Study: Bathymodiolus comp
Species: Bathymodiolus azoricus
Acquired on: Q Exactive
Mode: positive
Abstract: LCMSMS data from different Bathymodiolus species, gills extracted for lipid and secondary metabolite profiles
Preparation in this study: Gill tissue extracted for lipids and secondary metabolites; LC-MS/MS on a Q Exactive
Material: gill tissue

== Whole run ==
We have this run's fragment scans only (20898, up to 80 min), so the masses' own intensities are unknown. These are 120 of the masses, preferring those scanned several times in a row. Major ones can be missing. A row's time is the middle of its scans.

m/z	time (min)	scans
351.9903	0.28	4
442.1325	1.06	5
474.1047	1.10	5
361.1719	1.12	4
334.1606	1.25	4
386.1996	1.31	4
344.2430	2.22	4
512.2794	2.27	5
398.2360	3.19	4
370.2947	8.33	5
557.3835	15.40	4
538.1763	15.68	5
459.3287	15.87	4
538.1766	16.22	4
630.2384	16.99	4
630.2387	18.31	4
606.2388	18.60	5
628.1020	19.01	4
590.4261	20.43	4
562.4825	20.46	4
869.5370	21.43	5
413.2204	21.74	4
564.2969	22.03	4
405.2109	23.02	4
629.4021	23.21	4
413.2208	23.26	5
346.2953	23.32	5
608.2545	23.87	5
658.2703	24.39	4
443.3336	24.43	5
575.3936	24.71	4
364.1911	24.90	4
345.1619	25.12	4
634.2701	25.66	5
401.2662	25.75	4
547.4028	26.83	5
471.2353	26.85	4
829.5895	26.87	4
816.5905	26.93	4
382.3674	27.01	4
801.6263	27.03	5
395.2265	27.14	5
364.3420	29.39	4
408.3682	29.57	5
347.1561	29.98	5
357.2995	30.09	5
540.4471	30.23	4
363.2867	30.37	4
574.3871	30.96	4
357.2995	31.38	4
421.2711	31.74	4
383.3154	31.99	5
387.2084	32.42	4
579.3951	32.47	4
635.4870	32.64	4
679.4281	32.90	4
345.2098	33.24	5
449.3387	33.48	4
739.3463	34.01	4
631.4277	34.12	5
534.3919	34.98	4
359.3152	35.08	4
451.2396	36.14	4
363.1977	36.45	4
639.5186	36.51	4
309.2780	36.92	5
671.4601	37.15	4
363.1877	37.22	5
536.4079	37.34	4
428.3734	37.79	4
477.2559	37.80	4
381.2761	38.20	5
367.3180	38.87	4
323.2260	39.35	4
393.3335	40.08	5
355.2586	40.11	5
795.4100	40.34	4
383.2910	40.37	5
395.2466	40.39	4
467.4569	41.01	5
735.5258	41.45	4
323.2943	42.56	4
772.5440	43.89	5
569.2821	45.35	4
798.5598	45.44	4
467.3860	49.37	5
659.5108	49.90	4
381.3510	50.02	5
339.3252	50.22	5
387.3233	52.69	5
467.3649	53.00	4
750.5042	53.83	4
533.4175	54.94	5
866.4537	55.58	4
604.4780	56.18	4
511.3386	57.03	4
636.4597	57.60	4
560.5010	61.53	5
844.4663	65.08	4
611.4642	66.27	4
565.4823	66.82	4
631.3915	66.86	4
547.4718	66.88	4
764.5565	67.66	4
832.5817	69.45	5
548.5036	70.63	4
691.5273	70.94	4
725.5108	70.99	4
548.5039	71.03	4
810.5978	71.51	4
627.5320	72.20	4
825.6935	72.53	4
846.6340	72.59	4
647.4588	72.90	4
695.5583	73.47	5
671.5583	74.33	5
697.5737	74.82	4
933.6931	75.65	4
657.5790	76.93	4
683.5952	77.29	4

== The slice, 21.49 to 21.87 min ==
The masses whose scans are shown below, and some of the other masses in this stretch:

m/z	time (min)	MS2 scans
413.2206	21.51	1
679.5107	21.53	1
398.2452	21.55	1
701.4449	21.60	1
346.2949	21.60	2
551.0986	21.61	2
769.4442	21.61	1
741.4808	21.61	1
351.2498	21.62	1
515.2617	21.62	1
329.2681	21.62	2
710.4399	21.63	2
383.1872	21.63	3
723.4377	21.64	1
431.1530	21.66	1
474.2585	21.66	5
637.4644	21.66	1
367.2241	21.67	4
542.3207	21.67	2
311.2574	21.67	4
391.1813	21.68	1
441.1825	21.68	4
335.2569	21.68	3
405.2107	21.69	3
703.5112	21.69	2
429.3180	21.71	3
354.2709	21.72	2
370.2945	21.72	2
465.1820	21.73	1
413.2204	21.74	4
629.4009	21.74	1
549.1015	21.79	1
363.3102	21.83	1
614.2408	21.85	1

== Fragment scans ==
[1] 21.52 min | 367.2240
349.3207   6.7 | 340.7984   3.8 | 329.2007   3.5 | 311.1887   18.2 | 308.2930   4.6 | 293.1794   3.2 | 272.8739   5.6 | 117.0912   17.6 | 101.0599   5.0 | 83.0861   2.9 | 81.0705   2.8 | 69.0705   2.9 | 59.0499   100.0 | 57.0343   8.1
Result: Probably MG 16:1, C19H36O4, as [M+K]+. Another ion of the same compound would help confirm this.
Peak formulas, by exact mass: 117.0912 C6H13O2+; 101.0599 C5H9O2+; 59.0499 C3H7O+; 57.0343 C3H5O+

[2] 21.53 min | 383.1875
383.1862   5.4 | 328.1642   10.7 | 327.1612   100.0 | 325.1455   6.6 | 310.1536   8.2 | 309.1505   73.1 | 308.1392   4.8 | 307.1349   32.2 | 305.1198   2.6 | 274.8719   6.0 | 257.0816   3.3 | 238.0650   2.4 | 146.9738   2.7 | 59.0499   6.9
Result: Probably not a sample metabolite as such: iron adduct ion, FeC14H37N3O3S+.

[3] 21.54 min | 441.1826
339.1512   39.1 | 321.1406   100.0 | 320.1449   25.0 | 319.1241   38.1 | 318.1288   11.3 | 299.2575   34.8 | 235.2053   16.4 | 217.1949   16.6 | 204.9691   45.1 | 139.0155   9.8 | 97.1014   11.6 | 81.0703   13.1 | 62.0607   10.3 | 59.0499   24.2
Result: Fragments with one fitting formula: 97.1014 C7H13+, 81.0703 C6H9+, 62.0607 C2H8NO+, 59.0499 C3H7O+.

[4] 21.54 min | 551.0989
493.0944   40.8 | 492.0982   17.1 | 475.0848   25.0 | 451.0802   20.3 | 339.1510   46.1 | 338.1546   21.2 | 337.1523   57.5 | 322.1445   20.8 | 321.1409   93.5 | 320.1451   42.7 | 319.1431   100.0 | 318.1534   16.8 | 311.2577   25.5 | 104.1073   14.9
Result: Fragments with one fitting formula: 104.1073 C5H14NO+.

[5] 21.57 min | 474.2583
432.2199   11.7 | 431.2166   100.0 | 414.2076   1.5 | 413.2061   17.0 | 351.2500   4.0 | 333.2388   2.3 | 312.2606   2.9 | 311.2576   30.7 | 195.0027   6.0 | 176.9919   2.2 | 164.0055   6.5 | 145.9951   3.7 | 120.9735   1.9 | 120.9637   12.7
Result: Tentatively the lipid LPE 16:1 (C21H42NO7P, [M+Na]+).
Peak formulas, by exact mass: 431.2166 C19H37NaO7P+ (C2H5N lost); 413.2061 C19H35NaO6P+ (C2H7NO lost); 195.0027 C3H9NaO6P+

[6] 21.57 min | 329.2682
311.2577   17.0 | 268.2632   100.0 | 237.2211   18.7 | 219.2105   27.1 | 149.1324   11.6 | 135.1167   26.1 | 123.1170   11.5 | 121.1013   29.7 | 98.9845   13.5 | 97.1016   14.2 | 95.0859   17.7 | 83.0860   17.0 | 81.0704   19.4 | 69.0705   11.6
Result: Appears at about the same time as scan 1, and together they fit one molecule, C19H36O4, as [M+K]+ there and [M+H]+ here. That would make the ion C19H37O4+.
Peak formulas, by exact mass: 311.2577 C19H35O3+ (H2O lost); 237.2211 C16H29O+ (C3H8O3 lost); 219.2105 C16H27+; 149.1324 C11H17+; 135.1167 C10H15+; 123.1170 C9H15+; 121.1013 C9H13+; 97.1016 C7H13+; 95.0859 C7H11+; 83.0860 C6H11+; 81.0704 C6H9+; 69.0705 C5H9+

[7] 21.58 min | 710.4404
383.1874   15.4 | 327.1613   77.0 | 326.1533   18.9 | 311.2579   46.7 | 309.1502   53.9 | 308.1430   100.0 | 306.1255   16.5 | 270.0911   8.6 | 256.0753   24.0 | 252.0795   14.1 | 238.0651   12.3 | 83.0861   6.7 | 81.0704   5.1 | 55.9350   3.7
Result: Tentative formulas, best first: C45H60NO6+, score 0.27. Fragments with one fitting formula: 83.0861 C6H11+, 81.0704 C6H9+.

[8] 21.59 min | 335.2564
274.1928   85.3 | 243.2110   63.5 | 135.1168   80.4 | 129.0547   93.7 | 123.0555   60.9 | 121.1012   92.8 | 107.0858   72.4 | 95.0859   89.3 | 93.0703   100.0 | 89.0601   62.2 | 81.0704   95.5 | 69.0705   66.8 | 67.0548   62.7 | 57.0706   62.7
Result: Best ion formula, uncertain: C21H35O3+.
Peak formulas, by exact mass: 274.1928 C18H26O2+•; 243.2110 C18H27+ (C3H8O3 lost); 135.1168 C10H15+; 129.0547 C6H9O3+; 121.1012 C9H13+; 107.0858 C8H11+; 95.0859 C7H11+; 93.0703 C7H9+; 81.0704 C6H9+; 69.0705 C5H9+; 67.0548 C5H7+; 57.0706 C4H9+

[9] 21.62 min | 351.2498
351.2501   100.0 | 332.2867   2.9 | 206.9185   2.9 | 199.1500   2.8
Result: Elutes with scan 1, and the two masses fit one molecule, C19H36O4, as [M+K]+ there and [M+Na]+ here. The ion is then C19H36NaO4+.

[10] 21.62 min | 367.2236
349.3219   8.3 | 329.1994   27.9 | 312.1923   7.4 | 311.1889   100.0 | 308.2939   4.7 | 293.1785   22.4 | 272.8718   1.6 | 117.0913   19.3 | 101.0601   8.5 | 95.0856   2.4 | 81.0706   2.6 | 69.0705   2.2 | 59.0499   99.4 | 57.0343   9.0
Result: Best ion formula, uncertain: C19H36KO4+. Another ion of the same compound would help confirm this. Some main peaks are unassigned, so the spectrum may be mixed.

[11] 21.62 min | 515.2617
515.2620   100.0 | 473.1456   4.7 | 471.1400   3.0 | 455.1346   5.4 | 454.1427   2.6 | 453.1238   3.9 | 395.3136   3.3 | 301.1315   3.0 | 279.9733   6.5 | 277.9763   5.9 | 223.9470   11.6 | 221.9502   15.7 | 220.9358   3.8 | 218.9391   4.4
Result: Not annotated.

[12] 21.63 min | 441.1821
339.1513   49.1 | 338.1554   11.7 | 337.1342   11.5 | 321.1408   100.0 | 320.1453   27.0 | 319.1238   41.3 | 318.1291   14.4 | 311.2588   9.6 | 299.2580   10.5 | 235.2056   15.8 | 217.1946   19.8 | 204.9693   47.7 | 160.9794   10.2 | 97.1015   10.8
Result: Fragments with one fitting formula: 97.1015 C7H13+.

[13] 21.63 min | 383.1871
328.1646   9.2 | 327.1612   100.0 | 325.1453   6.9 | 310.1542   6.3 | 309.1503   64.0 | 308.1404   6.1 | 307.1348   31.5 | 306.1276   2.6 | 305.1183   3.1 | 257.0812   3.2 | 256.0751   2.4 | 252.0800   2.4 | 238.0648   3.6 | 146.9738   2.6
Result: Probably not a sample metabolite as such: iron adduct ion, FeC14H37N3O3S+.

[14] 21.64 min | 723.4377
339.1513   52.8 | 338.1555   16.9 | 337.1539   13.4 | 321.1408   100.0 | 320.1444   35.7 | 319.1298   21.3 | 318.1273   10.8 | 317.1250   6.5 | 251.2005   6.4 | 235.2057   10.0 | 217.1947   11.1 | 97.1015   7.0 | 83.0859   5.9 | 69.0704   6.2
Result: Fragments with one fitting formula: 97.1015 C7H13+, 83.0859 C6H11+, 69.0704 C5H9+.

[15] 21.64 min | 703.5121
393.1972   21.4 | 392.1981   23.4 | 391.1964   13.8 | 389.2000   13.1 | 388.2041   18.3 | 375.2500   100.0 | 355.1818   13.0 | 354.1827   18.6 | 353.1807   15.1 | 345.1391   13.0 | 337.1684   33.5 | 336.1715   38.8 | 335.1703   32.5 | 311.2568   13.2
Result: Unknown.

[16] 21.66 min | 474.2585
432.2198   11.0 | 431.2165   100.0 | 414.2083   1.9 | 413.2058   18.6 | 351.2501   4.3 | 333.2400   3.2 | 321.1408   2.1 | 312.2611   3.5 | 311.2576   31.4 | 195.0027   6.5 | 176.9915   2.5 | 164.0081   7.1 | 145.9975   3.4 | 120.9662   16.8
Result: Tentatively the lipid LPE 16:1 (C21H42NO7P, [M+Na]+).
Peak formulas, by exact mass: 431.2165 C19H37NaO7P+ (C2H5N lost); 413.2058 C19H35NaO6P+ (C2H7NO lost); 351.2501 C19H36NaO4+ (C2H6NO3P lost); 195.0027 C3H9NaO6P+; 164.0081 C2H8NNaO4P+

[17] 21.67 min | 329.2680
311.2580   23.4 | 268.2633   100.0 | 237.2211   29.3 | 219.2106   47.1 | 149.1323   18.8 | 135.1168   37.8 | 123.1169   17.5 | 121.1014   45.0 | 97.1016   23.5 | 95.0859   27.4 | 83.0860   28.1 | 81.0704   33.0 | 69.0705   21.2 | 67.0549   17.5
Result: Comes out with scan 1, and together they fit one molecule, C19H36O4, as [M+K]+ there and [M+H]+ here. That would make the ion C19H37O4+.
Peak formulas, by exact mass: 311.2580 C19H35O3+ (H2O lost); 237.2211 C16H29O+ (C3H8O3 lost); 219.2106 C16H27+; 149.1323 C11H17+; 135.1168 C10H15+; 123.1169 C9H15+; 121.1014 C9H13+; 97.1016 C7H13+; 95.0859 C7H11+; 83.0860 C6H11+; 81.0704 C6H9+; 69.0705 C5H9+; 67.0549 C5H7+

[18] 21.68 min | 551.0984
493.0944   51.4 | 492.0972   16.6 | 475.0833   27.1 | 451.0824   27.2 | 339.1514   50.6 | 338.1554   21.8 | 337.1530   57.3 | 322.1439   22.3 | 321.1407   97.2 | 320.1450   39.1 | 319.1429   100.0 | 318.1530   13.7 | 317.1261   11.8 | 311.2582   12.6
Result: Not annotated.

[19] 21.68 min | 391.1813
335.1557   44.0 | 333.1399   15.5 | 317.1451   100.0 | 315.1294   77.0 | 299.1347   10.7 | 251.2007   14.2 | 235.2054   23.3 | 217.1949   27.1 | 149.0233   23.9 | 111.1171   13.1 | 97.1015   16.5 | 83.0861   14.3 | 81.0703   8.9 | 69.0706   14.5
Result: Tentative formulas, best first: C17H32N2O4PS+, score 0.56. The first would be C17H31N2O4PS as [M+H]+. Assuming C17H32N2O4PS+: assigned product ions: 335.1557 C14H28N2O3PS+, 333.1399 C14H26N2O3PS+, 235.2054 C16H27O+, 217.1949 C16H25+, 111.1171 C8H15+, 97.1015 C7H13+, 83.0861 C6H11+, 81.0703 C6H9+, 69.0706 C5H9+.

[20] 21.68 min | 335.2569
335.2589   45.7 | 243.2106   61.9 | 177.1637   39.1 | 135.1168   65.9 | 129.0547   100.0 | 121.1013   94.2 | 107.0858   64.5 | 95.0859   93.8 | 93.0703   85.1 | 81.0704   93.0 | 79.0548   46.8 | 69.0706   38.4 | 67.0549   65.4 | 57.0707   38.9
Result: Tentatively the lipid MG 18:3 (C21H36O4, [M+H-H2O]+).
Peak formulas, by exact mass: 335.2589 precursor; 243.2106 C18H27+ (C3H8O3 lost); 177.1637 C13H21+ (C8H14O3 lost); 135.1168 C10H15+; 129.0547 C6H9O3+; 121.1013 C9H13+; 107.0858 C8H11+; 95.0859 C7H11+; 93.0703 C7H9+; 81.0704 C6H9+; 79.0548 C6H7+; 69.0706 C5H9+; 67.0549 C5H7+; 57.0707 C4H9+

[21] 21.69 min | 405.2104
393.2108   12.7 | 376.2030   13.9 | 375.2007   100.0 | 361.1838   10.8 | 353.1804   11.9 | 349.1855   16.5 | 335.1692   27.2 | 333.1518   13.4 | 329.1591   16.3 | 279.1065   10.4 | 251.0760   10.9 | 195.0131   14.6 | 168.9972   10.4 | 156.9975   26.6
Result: Losses from the precursor: CH2O to 375.2007.

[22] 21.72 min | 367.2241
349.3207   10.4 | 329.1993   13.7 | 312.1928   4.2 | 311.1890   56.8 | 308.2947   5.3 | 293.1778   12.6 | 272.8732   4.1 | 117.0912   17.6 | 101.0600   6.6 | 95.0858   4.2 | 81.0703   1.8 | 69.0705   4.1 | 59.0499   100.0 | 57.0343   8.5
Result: Probably MG 16:1, C19H36O4, as [M+K]+. Another ion of the same compound would help confirm this.
Peak formulas, by exact mass: 117.0912 C6H13O2+; 101.0600 C5H9O2+; 95.0858 C7H11+; 69.0705 C5H9+; 59.0499 C3H7O+; 57.0343 C3H5O+

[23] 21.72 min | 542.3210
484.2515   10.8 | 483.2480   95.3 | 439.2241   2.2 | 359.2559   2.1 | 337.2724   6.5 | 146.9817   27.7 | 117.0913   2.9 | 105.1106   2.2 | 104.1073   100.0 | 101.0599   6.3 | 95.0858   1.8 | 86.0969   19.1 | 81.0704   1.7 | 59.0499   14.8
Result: Ion C26H50NNaO7P+, likely [M+Na]+ of C26H50NO7P; structure open. Class: Glycerophospholipids.
Peak formulas, by exact mass: 483.2480 C23H41NaO7P+ (C3H9N lost); 337.2724 C19H38NaO3+; 146.9817 C2H5NaO4P+; 104.1073 C5H14NO+; 101.0599 C5H9O2+; 86.0969 C5H12N+; 59.0499 C3H7O+

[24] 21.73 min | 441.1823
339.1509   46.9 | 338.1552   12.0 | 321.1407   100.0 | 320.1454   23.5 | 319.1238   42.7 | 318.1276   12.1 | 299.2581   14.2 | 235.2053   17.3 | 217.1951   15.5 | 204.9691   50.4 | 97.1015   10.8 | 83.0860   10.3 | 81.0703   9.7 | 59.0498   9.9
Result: Fragments with one fitting formula: 97.1015 C7H13+, 83.0860 C6H11+, 81.0703 C6H9+, 59.0498 C3H7O+.

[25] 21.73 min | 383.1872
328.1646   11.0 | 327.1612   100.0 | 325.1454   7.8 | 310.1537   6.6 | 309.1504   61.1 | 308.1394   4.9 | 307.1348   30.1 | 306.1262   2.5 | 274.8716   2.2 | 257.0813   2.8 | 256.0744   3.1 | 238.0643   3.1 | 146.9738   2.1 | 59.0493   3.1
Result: Probably not a sample metabolite as such: iron adduct ion, FeC14H37N3O3S+.

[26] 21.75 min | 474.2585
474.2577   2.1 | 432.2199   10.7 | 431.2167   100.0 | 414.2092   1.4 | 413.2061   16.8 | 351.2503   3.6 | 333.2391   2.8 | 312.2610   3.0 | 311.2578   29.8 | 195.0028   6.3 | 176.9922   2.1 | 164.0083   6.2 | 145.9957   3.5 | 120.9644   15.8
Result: Tentatively the lipid LPE 16:1 (C21H42NO7P, [M+Na]+).
Peak formulas, by exact mass: 474.2577 precursor; 431.2167 C19H37NaO7P+ (C2H5N lost); 413.2061 C19H35NaO6P+ (C2H7NO lost); 195.0028 C3H9NaO6P+; 164.0083 C2H8NNaO4P+

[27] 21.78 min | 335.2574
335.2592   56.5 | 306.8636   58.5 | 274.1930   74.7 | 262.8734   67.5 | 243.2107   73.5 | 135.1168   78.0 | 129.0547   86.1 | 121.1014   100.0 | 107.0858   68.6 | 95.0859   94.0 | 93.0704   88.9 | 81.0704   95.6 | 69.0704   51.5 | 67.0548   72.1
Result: Tentatively the lipid MG 18:3 (C21H36O4, [M+H-H2O]+).
Peak formulas, by exact mass: 335.2592 precursor; 274.1930 C18H26O2+•; 243.2107 C18H27+ (C3H8O3 lost); 135.1168 C10H15+; 129.0547 C6H9O3+; 121.1014 C9H13+; 107.0858 C8H11+; 95.0859 C7H11+; 93.0704 C7H9+; 81.0704 C6H9+; 69.0704 C5H9+; 67.0548 C5H7+

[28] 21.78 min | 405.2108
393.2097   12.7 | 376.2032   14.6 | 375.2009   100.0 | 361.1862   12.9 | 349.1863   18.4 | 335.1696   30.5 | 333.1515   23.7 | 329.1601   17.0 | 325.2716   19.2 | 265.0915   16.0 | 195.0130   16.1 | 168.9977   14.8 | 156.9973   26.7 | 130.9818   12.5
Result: Losses from the precursor: CH2O to 375.2009.

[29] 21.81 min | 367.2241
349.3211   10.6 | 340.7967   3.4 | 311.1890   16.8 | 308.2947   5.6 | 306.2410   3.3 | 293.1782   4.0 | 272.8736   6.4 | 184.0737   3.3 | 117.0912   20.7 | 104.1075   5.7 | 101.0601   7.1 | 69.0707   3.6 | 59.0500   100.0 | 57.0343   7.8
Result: Tentative formulas, best first: C17H36O6P+, score 0.37. Fragments with one fitting formula: 117.0912 C6H13O2+, 104.1075 C5H14NO+, 101.0601 C5H9O2+, 59.0500 C3H7O+, 57.0343 C3H5O+.

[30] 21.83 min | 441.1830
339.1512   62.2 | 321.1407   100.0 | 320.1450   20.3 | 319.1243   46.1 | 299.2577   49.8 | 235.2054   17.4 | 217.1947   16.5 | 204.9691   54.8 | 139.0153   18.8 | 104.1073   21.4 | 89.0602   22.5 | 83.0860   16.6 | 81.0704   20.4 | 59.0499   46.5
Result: Fragments with one fitting formula: 104.1073 C5H14NO+, 89.0602 C4H9O2+, 83.0860 C6H11+, 81.0704 C6H9+, 59.0499 C3H7O+. Often a marker: 104.1073 (choline), 89.0602 (polyethylene glycol unit); isomers are possible.

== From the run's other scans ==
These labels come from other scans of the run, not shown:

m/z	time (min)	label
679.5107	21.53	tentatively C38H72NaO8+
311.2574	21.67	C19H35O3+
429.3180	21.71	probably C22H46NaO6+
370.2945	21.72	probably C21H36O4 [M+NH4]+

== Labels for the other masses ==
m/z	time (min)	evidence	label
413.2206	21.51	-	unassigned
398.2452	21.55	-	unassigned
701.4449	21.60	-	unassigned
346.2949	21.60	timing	probably [M+NH4]+ of the molecule that gives 367.2241 (likely MG 16:1)
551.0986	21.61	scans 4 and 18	unassigned
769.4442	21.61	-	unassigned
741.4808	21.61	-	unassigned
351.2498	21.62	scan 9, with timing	probably [M+Na]+ of the molecule that gives 367.2241 (likely MG 16:1)
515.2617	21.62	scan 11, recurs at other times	unassigned (perhaps background, or a peak's tail)
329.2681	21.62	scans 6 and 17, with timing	probably [M+H]+ of the molecule that gives 367.2241 (likely MG 16:1)
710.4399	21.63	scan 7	unassigned
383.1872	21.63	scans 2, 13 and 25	probably an iron adduct ion
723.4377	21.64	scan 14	unassigned
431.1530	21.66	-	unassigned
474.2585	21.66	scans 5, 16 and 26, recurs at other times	tentatively LPE 16:1, C21H42NO7P [M+Na]+ (perhaps background, or a peak's tail)
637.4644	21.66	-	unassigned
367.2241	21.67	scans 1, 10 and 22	likely MG 16:1, C19H36O4 [M+K]+
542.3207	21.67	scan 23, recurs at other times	probably C26H50NO7P [M+Na]+ (perhaps background, or a peak's tail)
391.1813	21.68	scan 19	unassigned
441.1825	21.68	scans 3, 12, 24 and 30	unassigned
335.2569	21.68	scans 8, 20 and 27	tentatively MG 18:3, C21H36O4 [M+H-H2O]+
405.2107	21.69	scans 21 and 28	unassigned
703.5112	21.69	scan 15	unassigned
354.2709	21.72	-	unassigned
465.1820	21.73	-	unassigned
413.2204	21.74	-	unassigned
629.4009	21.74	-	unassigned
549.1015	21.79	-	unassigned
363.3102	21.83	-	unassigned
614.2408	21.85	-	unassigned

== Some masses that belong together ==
- At 21.67 min, 4 masses probably come from one molecule, likely MG 16:1 (C19H36O4): 367.2241 [M+K]+, 329.2681 [M+H]+, 351.2498 [M+Na]+ and 346.2949 [M+NH4]+.